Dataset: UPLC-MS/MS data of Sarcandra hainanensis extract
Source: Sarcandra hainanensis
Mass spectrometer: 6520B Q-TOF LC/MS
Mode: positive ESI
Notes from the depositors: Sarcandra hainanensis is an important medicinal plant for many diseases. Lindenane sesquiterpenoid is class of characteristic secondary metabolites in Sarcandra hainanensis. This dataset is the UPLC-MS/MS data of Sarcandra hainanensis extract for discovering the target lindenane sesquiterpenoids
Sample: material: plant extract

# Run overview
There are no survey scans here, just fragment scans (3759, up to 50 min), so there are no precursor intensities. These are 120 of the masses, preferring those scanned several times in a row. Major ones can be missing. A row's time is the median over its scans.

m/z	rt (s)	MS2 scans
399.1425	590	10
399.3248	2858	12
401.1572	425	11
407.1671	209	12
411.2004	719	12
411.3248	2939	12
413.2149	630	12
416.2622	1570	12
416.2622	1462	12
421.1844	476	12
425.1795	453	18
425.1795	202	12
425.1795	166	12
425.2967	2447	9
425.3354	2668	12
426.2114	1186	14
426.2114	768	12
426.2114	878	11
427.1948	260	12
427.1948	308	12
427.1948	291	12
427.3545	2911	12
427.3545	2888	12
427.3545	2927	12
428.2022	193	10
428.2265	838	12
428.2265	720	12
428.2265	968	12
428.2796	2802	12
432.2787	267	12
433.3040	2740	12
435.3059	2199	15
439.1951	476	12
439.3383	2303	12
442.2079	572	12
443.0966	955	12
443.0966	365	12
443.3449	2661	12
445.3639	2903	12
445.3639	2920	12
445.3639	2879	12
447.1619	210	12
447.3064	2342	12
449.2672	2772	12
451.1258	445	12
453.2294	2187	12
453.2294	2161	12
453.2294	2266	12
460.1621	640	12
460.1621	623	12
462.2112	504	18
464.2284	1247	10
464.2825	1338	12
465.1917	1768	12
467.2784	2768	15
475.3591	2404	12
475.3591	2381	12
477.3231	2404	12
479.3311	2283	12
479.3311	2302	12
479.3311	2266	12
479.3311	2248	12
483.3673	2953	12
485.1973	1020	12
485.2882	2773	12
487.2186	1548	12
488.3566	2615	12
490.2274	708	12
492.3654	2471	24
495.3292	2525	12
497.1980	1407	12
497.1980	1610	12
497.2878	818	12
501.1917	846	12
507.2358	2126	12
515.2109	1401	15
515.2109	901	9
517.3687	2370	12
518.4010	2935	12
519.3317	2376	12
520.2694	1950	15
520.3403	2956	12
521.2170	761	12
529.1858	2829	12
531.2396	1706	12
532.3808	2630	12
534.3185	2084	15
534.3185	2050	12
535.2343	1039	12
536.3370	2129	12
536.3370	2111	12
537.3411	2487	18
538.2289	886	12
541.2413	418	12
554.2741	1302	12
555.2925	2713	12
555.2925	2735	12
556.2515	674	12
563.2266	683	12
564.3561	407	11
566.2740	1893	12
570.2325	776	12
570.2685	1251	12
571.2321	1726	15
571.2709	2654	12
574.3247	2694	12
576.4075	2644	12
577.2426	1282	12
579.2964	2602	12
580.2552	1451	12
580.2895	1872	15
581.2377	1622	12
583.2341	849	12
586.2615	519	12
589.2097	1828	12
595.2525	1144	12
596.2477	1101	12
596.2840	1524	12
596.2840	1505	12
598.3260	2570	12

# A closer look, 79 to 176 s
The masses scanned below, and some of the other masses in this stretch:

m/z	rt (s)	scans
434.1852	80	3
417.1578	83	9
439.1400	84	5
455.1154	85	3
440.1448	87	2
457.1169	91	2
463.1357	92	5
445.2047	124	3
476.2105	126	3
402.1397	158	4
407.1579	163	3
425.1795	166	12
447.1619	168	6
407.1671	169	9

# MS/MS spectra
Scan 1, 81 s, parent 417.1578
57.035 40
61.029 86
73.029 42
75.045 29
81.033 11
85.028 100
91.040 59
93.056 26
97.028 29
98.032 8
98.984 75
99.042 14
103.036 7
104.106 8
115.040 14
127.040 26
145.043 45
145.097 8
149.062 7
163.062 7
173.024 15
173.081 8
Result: Composition C15H29O13+; not identified further. This scan alone may not settle the call.

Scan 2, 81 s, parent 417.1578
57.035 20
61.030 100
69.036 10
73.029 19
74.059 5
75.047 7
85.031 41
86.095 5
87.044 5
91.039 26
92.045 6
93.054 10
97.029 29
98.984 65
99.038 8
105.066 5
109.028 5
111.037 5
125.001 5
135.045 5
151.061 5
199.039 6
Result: Composition C15H29O13+; not identified further. This scan alone may not settle the call.

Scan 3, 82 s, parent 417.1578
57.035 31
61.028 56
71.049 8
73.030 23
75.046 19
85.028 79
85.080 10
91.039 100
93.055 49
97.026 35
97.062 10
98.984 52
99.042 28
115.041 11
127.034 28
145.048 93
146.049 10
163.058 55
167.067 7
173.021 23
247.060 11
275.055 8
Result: Ion C15H29O13+, likely [M+H]+ of C15H28O13; structure open. This scan alone may not settle the call.
Assigned peaks: 61.028 C2H5O2+; 71.049 C4H7O+; 85.028 C4H5O2+; 91.039 C3H7O3+; 93.055 C3H9O3+; 145.048 C6H9O4+

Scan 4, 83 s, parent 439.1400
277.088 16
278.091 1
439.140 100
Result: Elutes with scan 3, and together they fit one molecule, C15H28O13, as [M+H]+ there and [M+Na]+ here. The ion is then C15H28NaO13+.
Assigned peaks: 277.088 C9H18NaO8+; 439.140 precursor

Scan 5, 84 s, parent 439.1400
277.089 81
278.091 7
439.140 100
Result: Elutes with scan 3, and together they fit one molecule, C15H28O13, as [M+H]+ there and [M+Na]+ here. That would make the ion C15H28NaO13+.
Assigned peaks: 277.089 C9H18NaO8+; 439.140 precursor

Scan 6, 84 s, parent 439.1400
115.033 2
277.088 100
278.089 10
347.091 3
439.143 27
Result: Comes out with scan 3, and together they fit one molecule, C15H28O13, as [M+H]+ there and [M+Na]+ here. So this ion is probably C15H28NaO13+.
Assigned peaks: 277.088 C9H18NaO8+; 439.143 precursor

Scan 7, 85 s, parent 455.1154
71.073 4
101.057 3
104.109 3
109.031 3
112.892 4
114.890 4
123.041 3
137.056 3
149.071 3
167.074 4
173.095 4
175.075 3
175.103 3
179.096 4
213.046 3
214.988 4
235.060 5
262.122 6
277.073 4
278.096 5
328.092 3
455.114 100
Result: Comes out with scan 3, and the two masses fit one molecule, C15H28O13, as [M+H]+ there and [M+K]+ here. So this ion is probably C15H28KO13+.

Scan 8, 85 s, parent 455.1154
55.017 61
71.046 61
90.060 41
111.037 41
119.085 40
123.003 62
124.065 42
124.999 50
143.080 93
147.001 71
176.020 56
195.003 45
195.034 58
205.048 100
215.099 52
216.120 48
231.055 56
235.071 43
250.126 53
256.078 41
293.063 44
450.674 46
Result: Appears at about the same time as scan 3, and the two masses fit one molecule, C15H28O13, as [M+H]+ there and [M+K]+ here. That would make the ion C15H28KO13+.

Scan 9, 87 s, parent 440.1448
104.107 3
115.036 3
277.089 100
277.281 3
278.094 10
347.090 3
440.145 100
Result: Ion C15H28NaO13+, likely [M+Na]+ of C15H28O13; structure open. What was isolated is the M+1 isotope of that ion.

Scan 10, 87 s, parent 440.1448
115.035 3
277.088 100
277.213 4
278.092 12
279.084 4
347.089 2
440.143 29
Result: Ion C15H28NaO13+, likely [M+Na]+ of C15H28O13; structure open. Class: Glycerolipids. What was isolated is the M+1 isotope of that ion.

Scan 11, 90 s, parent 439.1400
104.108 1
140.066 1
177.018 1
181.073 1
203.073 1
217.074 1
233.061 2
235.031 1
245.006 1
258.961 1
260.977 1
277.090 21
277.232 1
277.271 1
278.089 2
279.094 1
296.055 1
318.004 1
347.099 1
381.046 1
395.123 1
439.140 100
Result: Elutes with scan 3, and the two masses fit one molecule, C15H28O13, as [M+H]+ there and [M+Na]+ here. That would make the ion C15H28NaO13+.
Assigned peaks: 233.061 C7H14NaO7+; 439.140 precursor

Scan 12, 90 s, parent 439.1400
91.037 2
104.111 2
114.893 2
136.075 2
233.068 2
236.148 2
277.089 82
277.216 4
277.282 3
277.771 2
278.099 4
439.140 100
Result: Appears at about the same time as scan 3, and together they fit one molecule, C15H28O13, as [M+H]+ there and [M+Na]+ here. The ion is then C15H28NaO13+.

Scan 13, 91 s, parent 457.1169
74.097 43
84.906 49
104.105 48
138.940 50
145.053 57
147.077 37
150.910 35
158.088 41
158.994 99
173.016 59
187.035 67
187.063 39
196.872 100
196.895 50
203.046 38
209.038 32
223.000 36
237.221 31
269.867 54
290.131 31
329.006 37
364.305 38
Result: By mass alone: 74.097 C4H12N+.

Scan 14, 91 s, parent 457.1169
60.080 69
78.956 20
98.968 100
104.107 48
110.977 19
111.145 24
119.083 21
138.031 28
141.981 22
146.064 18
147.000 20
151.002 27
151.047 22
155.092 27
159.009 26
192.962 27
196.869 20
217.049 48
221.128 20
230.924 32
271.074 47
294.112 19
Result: By mass alone: 104.107 C5H14NO+, 60.080 C3H10N+.

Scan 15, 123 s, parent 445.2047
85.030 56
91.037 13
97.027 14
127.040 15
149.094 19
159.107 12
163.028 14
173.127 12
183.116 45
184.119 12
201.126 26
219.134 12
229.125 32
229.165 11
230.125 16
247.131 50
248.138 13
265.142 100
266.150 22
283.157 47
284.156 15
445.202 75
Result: Ion C21H33O10+, likely [M+H]+ of C21H32O10; structure open.

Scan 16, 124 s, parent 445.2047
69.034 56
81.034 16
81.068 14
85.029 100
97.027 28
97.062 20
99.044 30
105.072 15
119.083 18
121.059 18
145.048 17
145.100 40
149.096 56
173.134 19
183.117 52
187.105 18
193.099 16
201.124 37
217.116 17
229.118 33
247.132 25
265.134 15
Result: Ion formula probably C21H33O10+.
Assigned peaks: 69.034 C4H5O+; 81.034 C5H5O+; 81.068 C6H9+; 85.029 C4H5O2+; 99.044 C5H7O2+; 145.048 C6H9O4+; 145.100 C11H13+; 149.096 C10H13O+; 183.117 C14H15+; 193.099 C15H13+; 247.132 C15H19O3+

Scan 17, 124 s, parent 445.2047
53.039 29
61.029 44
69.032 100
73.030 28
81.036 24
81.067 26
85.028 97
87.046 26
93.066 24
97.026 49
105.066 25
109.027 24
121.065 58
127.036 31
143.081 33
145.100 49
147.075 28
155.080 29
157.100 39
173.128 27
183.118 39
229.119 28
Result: Ion formula probably C21H33O10+.

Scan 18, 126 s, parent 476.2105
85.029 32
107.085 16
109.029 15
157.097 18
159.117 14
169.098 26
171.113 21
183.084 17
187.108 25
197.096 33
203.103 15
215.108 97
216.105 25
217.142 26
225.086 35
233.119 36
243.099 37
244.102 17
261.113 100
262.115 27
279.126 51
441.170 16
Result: Composition C21H34NO11+; not identified further.

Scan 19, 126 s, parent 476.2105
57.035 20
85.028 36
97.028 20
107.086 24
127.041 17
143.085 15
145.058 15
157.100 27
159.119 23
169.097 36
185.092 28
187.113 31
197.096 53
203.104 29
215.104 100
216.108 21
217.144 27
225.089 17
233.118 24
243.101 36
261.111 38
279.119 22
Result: Ion formula probably C21H34NO11+.

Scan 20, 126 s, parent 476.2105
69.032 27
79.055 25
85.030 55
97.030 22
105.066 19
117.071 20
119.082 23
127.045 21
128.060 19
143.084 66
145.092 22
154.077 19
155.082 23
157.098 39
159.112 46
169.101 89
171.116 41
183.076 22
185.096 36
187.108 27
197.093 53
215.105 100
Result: Ion C21H34NO11+, likely [M+NH4]+ of C21H30O11; structure open.

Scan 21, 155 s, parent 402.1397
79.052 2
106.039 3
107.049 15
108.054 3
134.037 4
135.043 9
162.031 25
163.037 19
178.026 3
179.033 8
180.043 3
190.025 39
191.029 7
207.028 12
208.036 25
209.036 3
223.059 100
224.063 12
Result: Likely COc1cc2ccc(=O)oc2c(OC2OC(CO)C(O)C(O)C2O)c1OC or a close isomer (C17H20O10, [M+NH4]+).
Assigned peaks: 107.049 C7H7O+; 135.043 C8H7O2+; 162.031 C9H6O3+•; 179.033 C9H7O4+; 190.025 C10H6O4+•; 207.028 C10H7O5+; 208.036 C10H8O5+•; 223.059 C11H11O5+

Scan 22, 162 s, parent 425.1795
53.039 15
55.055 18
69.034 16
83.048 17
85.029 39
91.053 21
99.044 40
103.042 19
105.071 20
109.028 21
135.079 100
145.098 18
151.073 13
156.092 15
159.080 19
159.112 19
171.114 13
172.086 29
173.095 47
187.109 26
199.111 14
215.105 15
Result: Tentatively CC(C=CC1(O)C(C)=CC(=O)CC1(C)COC(=O)CC(C)(O)CC(=O)O)=CC(=O)O or a related isomer (C21H28O9, [M+H]+).
Structure candidates for C21H28O9 [M+H]+, most likely first: CC(C=CC1(O)C(C)=CC(=O)CC1(C)COC(=O)CC(C)(O)CC(=O)O)=CC(=O)O, p=0.25; not listed, p=0.75
Assigned peaks: 53.039 C4H5+; 55.055 C4H7+; 69.034 C4H5O+; 83.048 C5H7O+; 85.029 C4H5O2+; 91.053 C7H7+; 99.044 C5H7O2+; 109.028 C6H5O2+; 135.079 C9H11O+; 156.092 C12H12+•; 159.080 C11H11O+; 173.095 C12H13O+; 199.111 C14H15O+; 215.105 C14H15O2+

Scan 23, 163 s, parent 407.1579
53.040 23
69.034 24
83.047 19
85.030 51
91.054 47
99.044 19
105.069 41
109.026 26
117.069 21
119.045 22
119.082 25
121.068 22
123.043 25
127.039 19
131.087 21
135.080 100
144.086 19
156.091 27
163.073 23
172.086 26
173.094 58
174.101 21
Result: By mass alone: 127.039 C6H7O3+, 117.069 C9H9+, 105.069 C8H9+, 91.054 C7H7+, 69.034 C4H5O+.

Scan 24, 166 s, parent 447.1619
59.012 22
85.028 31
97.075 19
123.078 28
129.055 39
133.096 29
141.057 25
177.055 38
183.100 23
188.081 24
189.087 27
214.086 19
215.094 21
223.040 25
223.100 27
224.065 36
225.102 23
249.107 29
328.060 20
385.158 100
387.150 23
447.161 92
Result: Elutes with scan 22, and the two masses fit one molecule, C21H28O9, as [M+H]+ there and [M+Na]+ here. Tentatively CC(C=CC1(O)C(C)=CC(=O)CC1(C)COC(=O)CC(C)(O)CC(=O)O)=CC(=O)O or a related isomer (C21H28O9, [M+Na]+). This ion alone may not settle the call.
Assigned peaks: 59.012 C2H3O2+; 85.028 C4H5O2+; 123.078 C6H12NaO+; 129.055 C6H9O3+; 177.055 C10H9O3+; 183.100 C10H15O3+; 188.081 C10H13NaO2+•; 189.087 C10H14NaO2+; 223.040 C5H12NaO8+; 249.107 C12H18NaO4+; 385.158 C20H26NaO6+ (CH2O3 lost); 447.161 precursor

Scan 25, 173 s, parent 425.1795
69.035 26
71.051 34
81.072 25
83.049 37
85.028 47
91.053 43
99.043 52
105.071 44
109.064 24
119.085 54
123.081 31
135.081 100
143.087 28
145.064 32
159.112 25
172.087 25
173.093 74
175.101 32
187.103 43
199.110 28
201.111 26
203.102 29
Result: By mass alone: 135.081 C9H11O+, 119.085 C9H11+, 85.028 C4H5O2+.

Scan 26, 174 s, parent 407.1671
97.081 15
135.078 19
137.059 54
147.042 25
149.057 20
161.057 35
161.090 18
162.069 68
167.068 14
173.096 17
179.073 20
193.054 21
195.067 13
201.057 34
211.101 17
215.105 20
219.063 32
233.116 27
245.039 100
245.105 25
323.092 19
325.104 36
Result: Ion formula probably C21H27O8+. This scan alone may not settle the call. Some main peaks are unassigned, so the spectrum may be mixed.

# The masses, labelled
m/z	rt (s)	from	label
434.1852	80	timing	probably [M+NH4]+ of the molecule that gives 417.1578 (C15H28O13)
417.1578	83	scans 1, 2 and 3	probably C15H28O13 [M+H]+
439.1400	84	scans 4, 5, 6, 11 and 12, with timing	probably [M+Na]+ of the molecule that gives 417.1578 (C15H28O13)
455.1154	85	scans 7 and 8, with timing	probably [M+K]+ of the molecule that gives 417.1578 (C15H28O13)
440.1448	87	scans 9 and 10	perhaps an isotope peak of C15H28NaO13+
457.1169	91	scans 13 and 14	no label
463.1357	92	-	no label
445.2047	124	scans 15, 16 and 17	probably C21H32O10 [M+H]+
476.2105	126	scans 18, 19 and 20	probably C21H30O11 [M+NH4]+
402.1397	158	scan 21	likely COc1cc2ccc(=O)oc2c(OC2OC(CO)C(O)C(O)C2O)c1OC or an isomer, C17H20O10 [M+NH4]+
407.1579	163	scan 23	no label
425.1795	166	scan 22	tentatively CC(C=CC1(O)C(C)=CC(=O)CC1(C)COC(=O)CC(C)(O)CC(=O)O)=CC(=O)O or an isomer, C21H28O9 [M+H]+
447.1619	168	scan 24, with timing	probably [M+Na]+ of the molecule that gives 425.1795 (C21H28O9)
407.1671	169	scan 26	tentatively C21H27O8+ (the spectrum may be mixed)

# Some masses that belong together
- At 83 s, 4 masses probably come from one molecule, C15H28O13: 417.1578 [M+H]+, 439.1400 [M+Na]+, 434.1852 [M+NH4]+ and 455.1154 [M+K]+.
- At 166 s, 2 masses probably come from one molecule, tentatively CC(C=CC1(O)C(C)=CC(=O)CC1(C)COC(=O)CC(C)(O)CC(=O)O)=CC(=O)O or an isomer (C21H28O9): 425.1795 [M+H]+ and 447.1619 [M+Na]+.